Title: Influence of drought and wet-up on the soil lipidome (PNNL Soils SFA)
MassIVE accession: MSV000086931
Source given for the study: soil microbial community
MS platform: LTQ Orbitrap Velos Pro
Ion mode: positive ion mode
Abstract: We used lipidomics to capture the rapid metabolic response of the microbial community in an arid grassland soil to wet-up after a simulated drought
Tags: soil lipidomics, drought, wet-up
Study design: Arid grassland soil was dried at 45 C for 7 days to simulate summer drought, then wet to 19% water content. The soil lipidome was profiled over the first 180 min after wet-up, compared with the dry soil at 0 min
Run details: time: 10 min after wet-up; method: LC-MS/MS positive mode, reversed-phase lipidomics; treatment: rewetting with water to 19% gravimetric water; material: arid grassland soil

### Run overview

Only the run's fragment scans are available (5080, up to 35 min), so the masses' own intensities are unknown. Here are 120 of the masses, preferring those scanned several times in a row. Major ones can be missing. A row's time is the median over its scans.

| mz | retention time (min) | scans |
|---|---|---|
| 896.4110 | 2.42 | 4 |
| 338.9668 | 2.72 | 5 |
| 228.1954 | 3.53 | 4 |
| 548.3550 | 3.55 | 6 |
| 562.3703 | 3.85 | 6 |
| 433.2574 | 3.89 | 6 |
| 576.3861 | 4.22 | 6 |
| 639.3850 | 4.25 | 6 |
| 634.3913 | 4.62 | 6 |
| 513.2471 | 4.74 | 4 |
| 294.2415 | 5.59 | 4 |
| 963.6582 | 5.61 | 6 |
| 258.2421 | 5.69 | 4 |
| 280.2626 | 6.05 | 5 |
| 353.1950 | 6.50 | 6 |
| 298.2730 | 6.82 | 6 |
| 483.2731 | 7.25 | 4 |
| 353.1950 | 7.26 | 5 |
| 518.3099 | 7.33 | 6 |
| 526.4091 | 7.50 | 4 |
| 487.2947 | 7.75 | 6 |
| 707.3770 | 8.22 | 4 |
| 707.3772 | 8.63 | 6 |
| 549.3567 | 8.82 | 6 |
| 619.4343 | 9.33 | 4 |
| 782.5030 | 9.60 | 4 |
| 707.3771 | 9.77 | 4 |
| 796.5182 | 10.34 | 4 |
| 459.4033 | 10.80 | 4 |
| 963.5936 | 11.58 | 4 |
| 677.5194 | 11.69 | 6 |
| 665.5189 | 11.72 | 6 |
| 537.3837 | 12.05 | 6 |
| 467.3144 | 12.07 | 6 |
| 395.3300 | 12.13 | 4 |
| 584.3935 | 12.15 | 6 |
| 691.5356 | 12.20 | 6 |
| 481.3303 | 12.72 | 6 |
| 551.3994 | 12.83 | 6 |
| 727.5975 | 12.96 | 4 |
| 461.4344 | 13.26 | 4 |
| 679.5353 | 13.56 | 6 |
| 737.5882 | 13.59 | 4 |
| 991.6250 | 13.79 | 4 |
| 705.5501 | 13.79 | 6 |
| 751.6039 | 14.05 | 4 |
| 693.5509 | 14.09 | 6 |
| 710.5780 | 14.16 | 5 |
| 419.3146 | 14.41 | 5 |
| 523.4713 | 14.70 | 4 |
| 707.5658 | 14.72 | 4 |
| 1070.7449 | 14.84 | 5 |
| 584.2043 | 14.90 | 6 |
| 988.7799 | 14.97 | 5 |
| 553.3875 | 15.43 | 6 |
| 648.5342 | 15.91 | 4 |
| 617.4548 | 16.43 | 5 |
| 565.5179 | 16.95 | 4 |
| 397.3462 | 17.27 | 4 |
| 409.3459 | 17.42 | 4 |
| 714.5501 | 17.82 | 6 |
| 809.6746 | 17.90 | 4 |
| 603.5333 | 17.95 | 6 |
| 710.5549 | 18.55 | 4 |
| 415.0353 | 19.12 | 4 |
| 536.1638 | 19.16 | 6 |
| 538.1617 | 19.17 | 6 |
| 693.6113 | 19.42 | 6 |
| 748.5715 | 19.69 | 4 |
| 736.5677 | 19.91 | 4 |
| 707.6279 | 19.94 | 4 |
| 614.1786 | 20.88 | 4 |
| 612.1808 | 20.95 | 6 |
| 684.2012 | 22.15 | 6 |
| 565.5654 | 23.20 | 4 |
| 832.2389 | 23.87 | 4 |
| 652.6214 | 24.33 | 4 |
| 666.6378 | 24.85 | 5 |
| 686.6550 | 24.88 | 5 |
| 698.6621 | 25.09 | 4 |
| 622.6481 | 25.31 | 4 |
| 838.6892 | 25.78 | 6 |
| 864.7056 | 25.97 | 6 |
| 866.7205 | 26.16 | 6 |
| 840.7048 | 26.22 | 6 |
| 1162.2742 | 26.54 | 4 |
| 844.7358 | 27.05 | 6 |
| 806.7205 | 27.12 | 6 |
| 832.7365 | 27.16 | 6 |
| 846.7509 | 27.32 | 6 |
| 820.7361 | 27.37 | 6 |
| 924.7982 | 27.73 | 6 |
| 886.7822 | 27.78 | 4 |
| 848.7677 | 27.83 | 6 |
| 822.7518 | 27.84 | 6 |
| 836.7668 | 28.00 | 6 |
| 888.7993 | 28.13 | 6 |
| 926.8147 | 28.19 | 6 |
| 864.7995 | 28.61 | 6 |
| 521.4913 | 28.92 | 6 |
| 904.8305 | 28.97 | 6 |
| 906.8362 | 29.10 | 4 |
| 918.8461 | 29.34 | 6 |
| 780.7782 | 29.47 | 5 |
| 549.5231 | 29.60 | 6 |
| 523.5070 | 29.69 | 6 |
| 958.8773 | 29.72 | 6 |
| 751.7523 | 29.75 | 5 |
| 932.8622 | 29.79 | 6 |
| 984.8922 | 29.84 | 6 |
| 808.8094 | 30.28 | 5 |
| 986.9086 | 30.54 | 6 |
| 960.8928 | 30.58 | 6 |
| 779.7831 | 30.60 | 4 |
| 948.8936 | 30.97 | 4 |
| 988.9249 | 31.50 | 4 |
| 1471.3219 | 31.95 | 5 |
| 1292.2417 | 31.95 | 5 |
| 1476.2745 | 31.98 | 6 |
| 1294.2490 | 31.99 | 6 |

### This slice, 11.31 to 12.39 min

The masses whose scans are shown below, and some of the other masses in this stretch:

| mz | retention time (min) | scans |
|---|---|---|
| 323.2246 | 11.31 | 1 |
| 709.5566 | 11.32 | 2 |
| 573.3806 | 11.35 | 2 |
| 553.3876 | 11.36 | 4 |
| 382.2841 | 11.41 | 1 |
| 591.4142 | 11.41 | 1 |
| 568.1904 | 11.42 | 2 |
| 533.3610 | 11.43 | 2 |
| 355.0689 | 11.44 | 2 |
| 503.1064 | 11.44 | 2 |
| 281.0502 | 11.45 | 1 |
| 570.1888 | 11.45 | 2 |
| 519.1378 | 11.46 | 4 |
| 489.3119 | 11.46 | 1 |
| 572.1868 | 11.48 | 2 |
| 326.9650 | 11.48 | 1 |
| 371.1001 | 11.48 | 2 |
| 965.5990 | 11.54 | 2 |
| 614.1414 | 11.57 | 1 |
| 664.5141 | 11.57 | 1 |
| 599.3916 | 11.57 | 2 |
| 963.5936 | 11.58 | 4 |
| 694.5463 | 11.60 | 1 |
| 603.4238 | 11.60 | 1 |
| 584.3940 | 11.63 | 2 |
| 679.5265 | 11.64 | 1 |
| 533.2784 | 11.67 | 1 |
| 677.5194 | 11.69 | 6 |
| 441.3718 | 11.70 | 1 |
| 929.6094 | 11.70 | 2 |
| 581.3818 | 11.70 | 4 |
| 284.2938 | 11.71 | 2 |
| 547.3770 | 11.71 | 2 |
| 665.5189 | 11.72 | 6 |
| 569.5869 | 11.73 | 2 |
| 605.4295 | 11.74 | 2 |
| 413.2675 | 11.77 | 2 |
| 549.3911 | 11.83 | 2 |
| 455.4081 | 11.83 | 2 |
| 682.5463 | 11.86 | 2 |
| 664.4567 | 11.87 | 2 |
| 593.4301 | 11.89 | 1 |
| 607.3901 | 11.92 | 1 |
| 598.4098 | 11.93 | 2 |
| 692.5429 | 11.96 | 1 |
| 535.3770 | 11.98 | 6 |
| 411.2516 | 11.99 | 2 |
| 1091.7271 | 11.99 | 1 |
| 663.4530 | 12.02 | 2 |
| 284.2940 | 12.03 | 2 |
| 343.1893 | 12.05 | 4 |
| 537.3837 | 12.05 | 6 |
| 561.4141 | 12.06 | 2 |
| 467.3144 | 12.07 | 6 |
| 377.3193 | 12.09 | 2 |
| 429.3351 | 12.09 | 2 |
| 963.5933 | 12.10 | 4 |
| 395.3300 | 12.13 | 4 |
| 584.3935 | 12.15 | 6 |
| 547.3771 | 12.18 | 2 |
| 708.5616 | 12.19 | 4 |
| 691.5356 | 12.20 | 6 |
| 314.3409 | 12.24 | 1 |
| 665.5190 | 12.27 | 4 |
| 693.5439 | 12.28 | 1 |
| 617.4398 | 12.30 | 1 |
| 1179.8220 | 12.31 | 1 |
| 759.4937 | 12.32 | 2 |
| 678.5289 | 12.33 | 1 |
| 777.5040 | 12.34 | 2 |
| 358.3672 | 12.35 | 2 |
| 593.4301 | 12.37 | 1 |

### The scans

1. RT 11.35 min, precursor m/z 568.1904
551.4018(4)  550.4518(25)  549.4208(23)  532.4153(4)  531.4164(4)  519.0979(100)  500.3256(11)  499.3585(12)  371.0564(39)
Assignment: Reads as siloxane background ion. This scan alone may not settle the call. Confidence 0.93.

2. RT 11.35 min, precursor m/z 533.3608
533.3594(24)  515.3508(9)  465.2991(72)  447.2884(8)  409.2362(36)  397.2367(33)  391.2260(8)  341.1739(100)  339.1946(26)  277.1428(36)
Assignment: Ion formula probably C35H49O4+. Confidence 0.87.
Annotated peaks: 277.1428 C16H21O4+; 339.1946 C22H27O3+; 341.1739 C21H25O4+; 391.2260 C26H31O3+; 397.2367 C25H33O4+; 409.2362 C26H33O4+; 447.2884 C30H39O3+ loss of C5H10O; 465.2991 C30H41O4+ loss of C5H8; 515.3508 C35H47O3+ loss of H2O; 533.3594 C35H49O4+ precursor

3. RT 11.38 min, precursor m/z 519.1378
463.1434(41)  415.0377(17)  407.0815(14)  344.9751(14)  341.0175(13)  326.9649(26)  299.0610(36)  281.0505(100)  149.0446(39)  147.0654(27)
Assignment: Unassigned.

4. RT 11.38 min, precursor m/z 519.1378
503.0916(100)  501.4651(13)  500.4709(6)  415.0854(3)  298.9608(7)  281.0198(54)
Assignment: Reads as siloxane background ion. This scan alone may not settle the call. Confidence 0.93.

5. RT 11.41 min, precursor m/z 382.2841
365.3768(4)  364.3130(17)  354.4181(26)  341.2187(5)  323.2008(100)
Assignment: Ion formula probably C24H36N3O+. This scan alone may not settle the call.

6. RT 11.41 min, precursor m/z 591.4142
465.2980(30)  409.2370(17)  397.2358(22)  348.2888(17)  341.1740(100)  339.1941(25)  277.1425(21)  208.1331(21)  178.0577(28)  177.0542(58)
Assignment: Formula candidates: C37H55N2O4+ 0.19.

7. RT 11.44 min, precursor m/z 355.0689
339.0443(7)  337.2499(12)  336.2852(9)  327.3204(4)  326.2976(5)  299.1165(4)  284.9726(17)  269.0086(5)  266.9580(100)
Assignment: Reads as siloxane background ion. This scan alone may not settle the call. Confidence 0.93.

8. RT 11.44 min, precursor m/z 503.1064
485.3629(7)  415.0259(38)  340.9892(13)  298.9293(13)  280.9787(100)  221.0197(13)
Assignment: Reads as siloxane background ion. This scan alone may not settle the call. Confidence 0.93.

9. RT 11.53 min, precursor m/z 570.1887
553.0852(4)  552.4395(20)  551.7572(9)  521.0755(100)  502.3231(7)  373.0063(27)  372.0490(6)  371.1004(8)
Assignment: Ion formula probably C28H32N3O8S+. Some main peaks are unassigned, so the spectrum may be mixed.

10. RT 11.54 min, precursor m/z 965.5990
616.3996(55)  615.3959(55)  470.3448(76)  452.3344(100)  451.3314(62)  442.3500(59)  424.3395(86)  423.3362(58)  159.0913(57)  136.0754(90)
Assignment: Fragments with one fitting formula: 159.0913 C10H11N2+, 136.0754 C8H10NO+.

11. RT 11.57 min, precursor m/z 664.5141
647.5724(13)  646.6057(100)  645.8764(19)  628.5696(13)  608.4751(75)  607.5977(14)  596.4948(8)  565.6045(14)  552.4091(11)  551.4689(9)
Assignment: Reads as inorganic or metal-containing ion. Confidence 0.65.

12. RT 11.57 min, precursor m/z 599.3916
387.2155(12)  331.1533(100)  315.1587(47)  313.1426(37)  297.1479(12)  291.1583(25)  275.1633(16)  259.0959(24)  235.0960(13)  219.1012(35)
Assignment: Ion formula probably C36H55O7+. Another ion of the same compound would help confirm this. Confidence 0.63.
Annotated peaks: 219.1012 C13H15O3+; 235.0960 C13H15O4+; 259.0959 C15H15O4+; 275.1633 C17H23O3+; 291.1583 C17H23O4+; 297.1479 C19H21O3+; 313.1426 C19H21O4+; 315.1587 C19H23O4+; 331.1533 C19H23O5+; 387.2155 C23H31O5+

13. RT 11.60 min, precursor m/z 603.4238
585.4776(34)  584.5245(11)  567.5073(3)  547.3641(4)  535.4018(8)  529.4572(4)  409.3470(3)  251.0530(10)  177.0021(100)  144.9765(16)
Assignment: Ion formula probably C36H59O7+. Confidence 0.84.
Annotated peaks: 144.9765 C4HO6+; 177.0021 C5H5O7+

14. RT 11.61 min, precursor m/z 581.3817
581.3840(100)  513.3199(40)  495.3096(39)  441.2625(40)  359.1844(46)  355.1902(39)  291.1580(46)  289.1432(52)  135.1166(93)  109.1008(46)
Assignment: Ion formula probably C36H53O6+. Confidence 0.70.
Annotated peaks: 109.1008 C8H13+; 135.1166 C10H15+; 289.1432 C17H21O4+; 291.1580 C17H23O4+; 355.1902 C22H27O4+; 359.1844 C21H27O5+; 441.2625 C27H37O5+; 495.3096 C31H43O5+ loss of C5H10O; 513.3199 C31H45O6+ loss of C5H8; 581.3840 C36H53O6+ precursor

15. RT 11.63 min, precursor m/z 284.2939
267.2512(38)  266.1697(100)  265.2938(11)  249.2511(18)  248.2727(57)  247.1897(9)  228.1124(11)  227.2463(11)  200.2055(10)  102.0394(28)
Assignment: Ion formula probably C18H38NO+.

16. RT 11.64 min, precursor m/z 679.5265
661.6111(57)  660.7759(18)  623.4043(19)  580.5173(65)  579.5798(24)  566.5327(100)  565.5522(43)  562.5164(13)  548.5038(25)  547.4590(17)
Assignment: Reads as inorganic or metal-containing ion. Confidence 0.65.

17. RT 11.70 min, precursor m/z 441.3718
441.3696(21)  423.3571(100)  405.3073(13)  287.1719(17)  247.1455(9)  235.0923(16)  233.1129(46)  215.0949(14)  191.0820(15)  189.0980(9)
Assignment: Ion formula probably C30H49O2+.

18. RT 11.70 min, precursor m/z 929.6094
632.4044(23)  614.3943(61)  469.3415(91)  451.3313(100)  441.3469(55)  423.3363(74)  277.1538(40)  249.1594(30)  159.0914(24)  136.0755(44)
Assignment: Fragments with one fitting formula: 159.0914 C10H11N2+, 136.0755 C8H10NO+.

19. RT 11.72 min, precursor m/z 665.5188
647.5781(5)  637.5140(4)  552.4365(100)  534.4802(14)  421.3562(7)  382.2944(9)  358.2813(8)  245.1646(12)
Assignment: Likely formula C37H68N4O6 ([M+H]+, ion C37H69N4O6+). Confidence 0.84. Likely class: Peptidomimetics. This scan alone may not settle the call.
Annotated peaks: 245.1646 C15H21N2O+; 382.2944 C22H40NO4+; 552.4365 C31H58N3O5+

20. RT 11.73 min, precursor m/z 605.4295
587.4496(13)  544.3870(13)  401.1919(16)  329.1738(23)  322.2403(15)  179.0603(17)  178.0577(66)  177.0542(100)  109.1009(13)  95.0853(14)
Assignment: Fragments with one fitting formula: 109.1009 C8H13+, 95.0853 C7H11+.

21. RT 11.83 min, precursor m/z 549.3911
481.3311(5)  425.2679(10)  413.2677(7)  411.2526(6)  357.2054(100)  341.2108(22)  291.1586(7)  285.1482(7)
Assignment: Ion formula probably C36H53O4+. Confidence 0.79.
Annotated peaks: 285.1482 C18H21O3+; 291.1586 C17H23O4+; 341.2108 C22H29O3+; 357.2054 C22H29O4+; 411.2526 C26H35O4+; 413.2677 C26H37O4+; 425.2679 C27H37O4+; 481.3311 C31H45O4+ loss of C5H8

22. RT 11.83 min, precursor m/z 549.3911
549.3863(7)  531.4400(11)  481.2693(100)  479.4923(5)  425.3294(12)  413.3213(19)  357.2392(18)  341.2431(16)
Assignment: Ion formula probably C36H53O4+. This scan alone may not settle the call. Some main peaks are unassigned, so the spectrum may be mixed.

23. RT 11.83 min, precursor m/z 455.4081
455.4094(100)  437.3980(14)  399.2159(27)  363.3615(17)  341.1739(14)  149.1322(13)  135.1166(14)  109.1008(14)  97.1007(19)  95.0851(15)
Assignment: Ion formula probably C28H55O4+. This scan alone may not settle the call. Confidence 0.76.
Annotated peaks: 95.0851 C7H11+; 97.1007 C7H13+; 109.1008 C8H13+; 135.1166 C10H15+; 149.1322 C11H17+; 363.3615 C25H47O+ loss of C3H8O3; 437.3980 C28H53O3+ loss of H2O; 455.4094 C28H55O4+ precursor

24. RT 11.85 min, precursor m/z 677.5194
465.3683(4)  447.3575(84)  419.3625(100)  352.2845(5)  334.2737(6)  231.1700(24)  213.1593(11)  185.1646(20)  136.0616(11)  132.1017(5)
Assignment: Fragments with one fitting formula: 136.0616 C5H6N5+. Formula candidates: C38H69N4O6+ 0.21.

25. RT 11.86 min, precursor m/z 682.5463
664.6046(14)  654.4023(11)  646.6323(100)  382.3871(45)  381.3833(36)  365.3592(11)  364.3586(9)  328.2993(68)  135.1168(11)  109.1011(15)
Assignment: Ion formula probably C37H72N5O6+. Another ion of the same compound would help confirm this.

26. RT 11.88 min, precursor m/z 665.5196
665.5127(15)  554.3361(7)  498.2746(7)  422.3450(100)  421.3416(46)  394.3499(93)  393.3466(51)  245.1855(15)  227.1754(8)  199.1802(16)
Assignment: Likely formula C37H68N4O6 ([M+H]+, ion C37H69N4O6+). This scan alone may not settle the call. Confidence 0.84.
Annotated peaks: 199.1802 C11H23N2O+; 227.1754 C12H23N2O2+; 245.1855 C12H25N2O3+; 393.3466 C24H45N2O2+; 421.3416 C25H45N2O3+; 665.5127 C37H69N4O6+ precursor

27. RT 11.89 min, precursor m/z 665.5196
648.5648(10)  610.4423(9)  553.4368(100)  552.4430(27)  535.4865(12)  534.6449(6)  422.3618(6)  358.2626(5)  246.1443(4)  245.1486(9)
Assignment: Likely formula C37H68N4O6 ([M+H]+, ion C37H69N4O6+). This scan alone may not settle the call. Confidence 0.84.
Annotated peaks: 245.1486 C11H21N2O4+; 246.1443 C10H20N3O4+; 422.3618 C26H48NO3+; 535.4865 C36H61N3+•; 553.4368 C35H57N2O3+

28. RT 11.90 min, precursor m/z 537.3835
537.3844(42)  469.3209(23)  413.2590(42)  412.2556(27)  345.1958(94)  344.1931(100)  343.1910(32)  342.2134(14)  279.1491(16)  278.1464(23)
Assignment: Ion formula probably C35H51O4+. What was isolated is the M+2 isotope of that ion.

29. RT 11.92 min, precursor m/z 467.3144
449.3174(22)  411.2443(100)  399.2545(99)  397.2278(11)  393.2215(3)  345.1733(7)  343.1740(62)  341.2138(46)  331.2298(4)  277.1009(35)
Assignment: Ion formula probably C30H43O4+. This scan alone may not settle the call. Some main peaks are unassigned, so the spectrum may be mixed.

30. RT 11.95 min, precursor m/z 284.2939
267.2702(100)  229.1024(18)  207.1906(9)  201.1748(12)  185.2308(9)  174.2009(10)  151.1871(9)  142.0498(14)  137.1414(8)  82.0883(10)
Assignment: Ion formula probably C18H38NO+.

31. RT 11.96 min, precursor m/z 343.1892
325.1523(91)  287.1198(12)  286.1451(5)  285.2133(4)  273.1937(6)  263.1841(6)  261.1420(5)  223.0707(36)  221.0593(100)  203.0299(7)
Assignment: Ion formula C21H27O4+; adduct and structure open. This scan alone may not settle the call. Some main peaks are unassigned, so the spectrum may be mixed.

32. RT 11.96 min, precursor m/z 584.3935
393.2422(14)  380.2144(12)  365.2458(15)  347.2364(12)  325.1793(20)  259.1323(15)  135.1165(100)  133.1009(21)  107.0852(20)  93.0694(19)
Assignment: Fragments with one fitting formula: 135.1165 C10H15+, 133.1009 C10H13+, 107.0852 C8H11+, 93.0694 C7H9+.

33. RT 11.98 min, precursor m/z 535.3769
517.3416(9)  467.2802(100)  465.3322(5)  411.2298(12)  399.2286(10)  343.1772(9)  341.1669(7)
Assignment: Ion formula probably C35H51O4+. This scan alone may not settle the call. Some main peaks are unassigned, so the spectrum may be mixed.

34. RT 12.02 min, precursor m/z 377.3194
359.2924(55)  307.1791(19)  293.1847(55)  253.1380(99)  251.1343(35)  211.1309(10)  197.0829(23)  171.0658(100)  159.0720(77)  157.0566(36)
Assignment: Ion formula probably C28H41+. This scan alone may not settle the call. Some main peaks are unassigned, so the spectrum may be mixed.

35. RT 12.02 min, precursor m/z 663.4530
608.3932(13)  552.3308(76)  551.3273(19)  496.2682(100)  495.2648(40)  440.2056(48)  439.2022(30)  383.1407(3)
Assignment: Ion formula C42H64O4P+; adduct and structure open.

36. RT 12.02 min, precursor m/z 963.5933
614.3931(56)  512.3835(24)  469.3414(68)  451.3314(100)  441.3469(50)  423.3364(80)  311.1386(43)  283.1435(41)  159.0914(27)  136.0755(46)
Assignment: Fragments with one fitting formula: 159.0914 C10H11N2+, 136.0755 C8H10NO+.

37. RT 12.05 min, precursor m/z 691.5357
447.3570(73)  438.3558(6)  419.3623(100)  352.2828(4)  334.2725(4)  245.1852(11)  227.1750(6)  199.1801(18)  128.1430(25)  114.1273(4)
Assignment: Ion formula probably C39H71N4O6+. Confidence 0.54.
Annotated peaks: 128.1430 C8H18N+; 199.1801 C11H23N2O+; 227.1750 C12H23N2O2+; 245.1852 C12H25N2O3+; 419.3623 C26H47N2O2+; 438.3558 C26H48NO4+; 447.3570 C27H47N2O3+

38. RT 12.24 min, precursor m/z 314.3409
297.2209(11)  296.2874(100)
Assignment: Ion formula probably C20H44NO+. This scan alone may not settle the call. Some main peaks are unassigned, so the spectrum may be mixed.

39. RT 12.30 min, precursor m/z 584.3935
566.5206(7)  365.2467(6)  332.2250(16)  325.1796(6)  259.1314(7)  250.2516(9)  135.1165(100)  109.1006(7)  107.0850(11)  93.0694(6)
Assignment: Formula candidates: C35H54NO6+ 0.73. Under C35H54NO6+: peaks explained: 365.2467 C25H33O2+, 325.1796 C21H25O3+, 259.1314 C16H19O3+, 250.2516 C17H32N+, 135.1165 C10H15+, 109.1006 C8H13+, 107.0850 C8H11+, 93.0694 C7H9+.

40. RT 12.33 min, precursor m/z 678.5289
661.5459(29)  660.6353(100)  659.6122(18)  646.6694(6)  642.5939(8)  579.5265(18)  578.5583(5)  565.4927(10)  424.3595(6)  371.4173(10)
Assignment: Reads as inorganic or metal-containing ion. Confidence 0.65.

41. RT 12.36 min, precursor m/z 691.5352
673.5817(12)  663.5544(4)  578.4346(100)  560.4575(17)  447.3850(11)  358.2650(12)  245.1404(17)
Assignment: Reads as inorganic or metal-containing ion. This scan alone may not settle the call. Confidence 0.78.

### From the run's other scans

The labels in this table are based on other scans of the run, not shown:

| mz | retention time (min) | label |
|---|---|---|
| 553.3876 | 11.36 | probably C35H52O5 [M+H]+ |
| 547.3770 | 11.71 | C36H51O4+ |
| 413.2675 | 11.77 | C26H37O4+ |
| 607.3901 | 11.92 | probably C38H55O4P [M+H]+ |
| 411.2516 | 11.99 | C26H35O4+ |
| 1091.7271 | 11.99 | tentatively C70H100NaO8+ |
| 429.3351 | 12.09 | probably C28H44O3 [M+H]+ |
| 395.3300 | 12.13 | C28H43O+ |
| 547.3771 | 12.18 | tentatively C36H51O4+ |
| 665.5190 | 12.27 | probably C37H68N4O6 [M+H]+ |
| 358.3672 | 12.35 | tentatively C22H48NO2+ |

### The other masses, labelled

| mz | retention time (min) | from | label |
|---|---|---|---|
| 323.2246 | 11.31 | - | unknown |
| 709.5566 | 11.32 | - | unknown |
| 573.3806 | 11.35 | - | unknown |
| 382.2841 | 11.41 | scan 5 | tentatively C24H36N3O+ |
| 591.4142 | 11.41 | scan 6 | unknown |
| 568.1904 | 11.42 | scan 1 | probably a siloxane background ion |
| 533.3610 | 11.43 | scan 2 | tentatively C35H49O4+ |
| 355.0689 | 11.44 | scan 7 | probably a siloxane background ion |
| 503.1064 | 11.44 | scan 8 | probably a siloxane background ion |
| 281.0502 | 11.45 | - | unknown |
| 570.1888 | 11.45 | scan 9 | tentatively C28H32N3O8S+ (the spectrum may be mixed) |
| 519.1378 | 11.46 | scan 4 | probably a siloxane background ion |
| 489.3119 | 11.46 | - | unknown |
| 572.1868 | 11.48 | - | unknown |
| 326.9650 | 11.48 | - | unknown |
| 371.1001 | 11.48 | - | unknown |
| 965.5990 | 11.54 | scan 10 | unknown |
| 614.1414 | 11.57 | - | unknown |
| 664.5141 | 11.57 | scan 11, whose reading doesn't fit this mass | unknown |
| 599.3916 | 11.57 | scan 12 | tentatively C36H55O7+ |
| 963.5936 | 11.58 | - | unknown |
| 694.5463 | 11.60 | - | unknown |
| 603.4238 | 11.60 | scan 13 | tentatively C36H59O7+ |
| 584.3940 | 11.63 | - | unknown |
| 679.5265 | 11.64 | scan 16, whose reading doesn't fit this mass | unknown |
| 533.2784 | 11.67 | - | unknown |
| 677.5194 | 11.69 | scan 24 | unknown |
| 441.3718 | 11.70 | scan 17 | tentatively C30H49O2+ |
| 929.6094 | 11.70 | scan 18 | unknown |
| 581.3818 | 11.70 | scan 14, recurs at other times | tentatively C36H53O6+ (perhaps background, or a peak's tail) |
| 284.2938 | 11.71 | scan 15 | tentatively C18H38NO+ |
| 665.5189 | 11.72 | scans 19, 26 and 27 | probably C37H68N4O6 [M+H]+ |
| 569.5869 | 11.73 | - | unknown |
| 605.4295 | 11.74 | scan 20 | unknown |
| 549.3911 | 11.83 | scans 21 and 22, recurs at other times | tentatively C36H53O4+ (perhaps background, or a peak's tail) |
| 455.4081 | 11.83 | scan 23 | tentatively C28H55O4+ |
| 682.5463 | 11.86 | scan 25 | tentatively C37H72N5O6+ |
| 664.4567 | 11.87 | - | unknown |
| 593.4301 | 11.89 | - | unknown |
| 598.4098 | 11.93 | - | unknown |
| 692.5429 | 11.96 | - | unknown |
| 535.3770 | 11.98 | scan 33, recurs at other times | tentatively C35H51O4+ (the spectrum may be mixed) (perhaps background, or a peak's tail) |
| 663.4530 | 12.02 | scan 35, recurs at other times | probably C42H64O4P+ (perhaps background, or a peak's tail) |
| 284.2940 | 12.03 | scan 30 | tentatively C18H38NO+ |
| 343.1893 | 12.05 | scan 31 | probably C21H27O4+ (the spectrum may be mixed) |
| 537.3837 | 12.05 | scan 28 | perhaps an isotope peak of C35H51O4+ |
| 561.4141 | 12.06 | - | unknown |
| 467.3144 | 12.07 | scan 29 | tentatively C30H43O4+ (the spectrum may be mixed) |
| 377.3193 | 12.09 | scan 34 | tentatively C28H41+ (the spectrum may be mixed) |
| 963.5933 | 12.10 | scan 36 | unknown |
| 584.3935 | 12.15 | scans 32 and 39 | unknown |
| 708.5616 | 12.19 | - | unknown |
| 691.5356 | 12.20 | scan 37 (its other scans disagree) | tentatively C39H71N4O6+ |
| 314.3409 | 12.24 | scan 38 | tentatively C20H44NO+ (the spectrum may be mixed) |
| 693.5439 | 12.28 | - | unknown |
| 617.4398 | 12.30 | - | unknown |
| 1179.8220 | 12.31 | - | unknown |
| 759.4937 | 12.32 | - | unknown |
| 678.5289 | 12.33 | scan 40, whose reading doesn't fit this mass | unknown |
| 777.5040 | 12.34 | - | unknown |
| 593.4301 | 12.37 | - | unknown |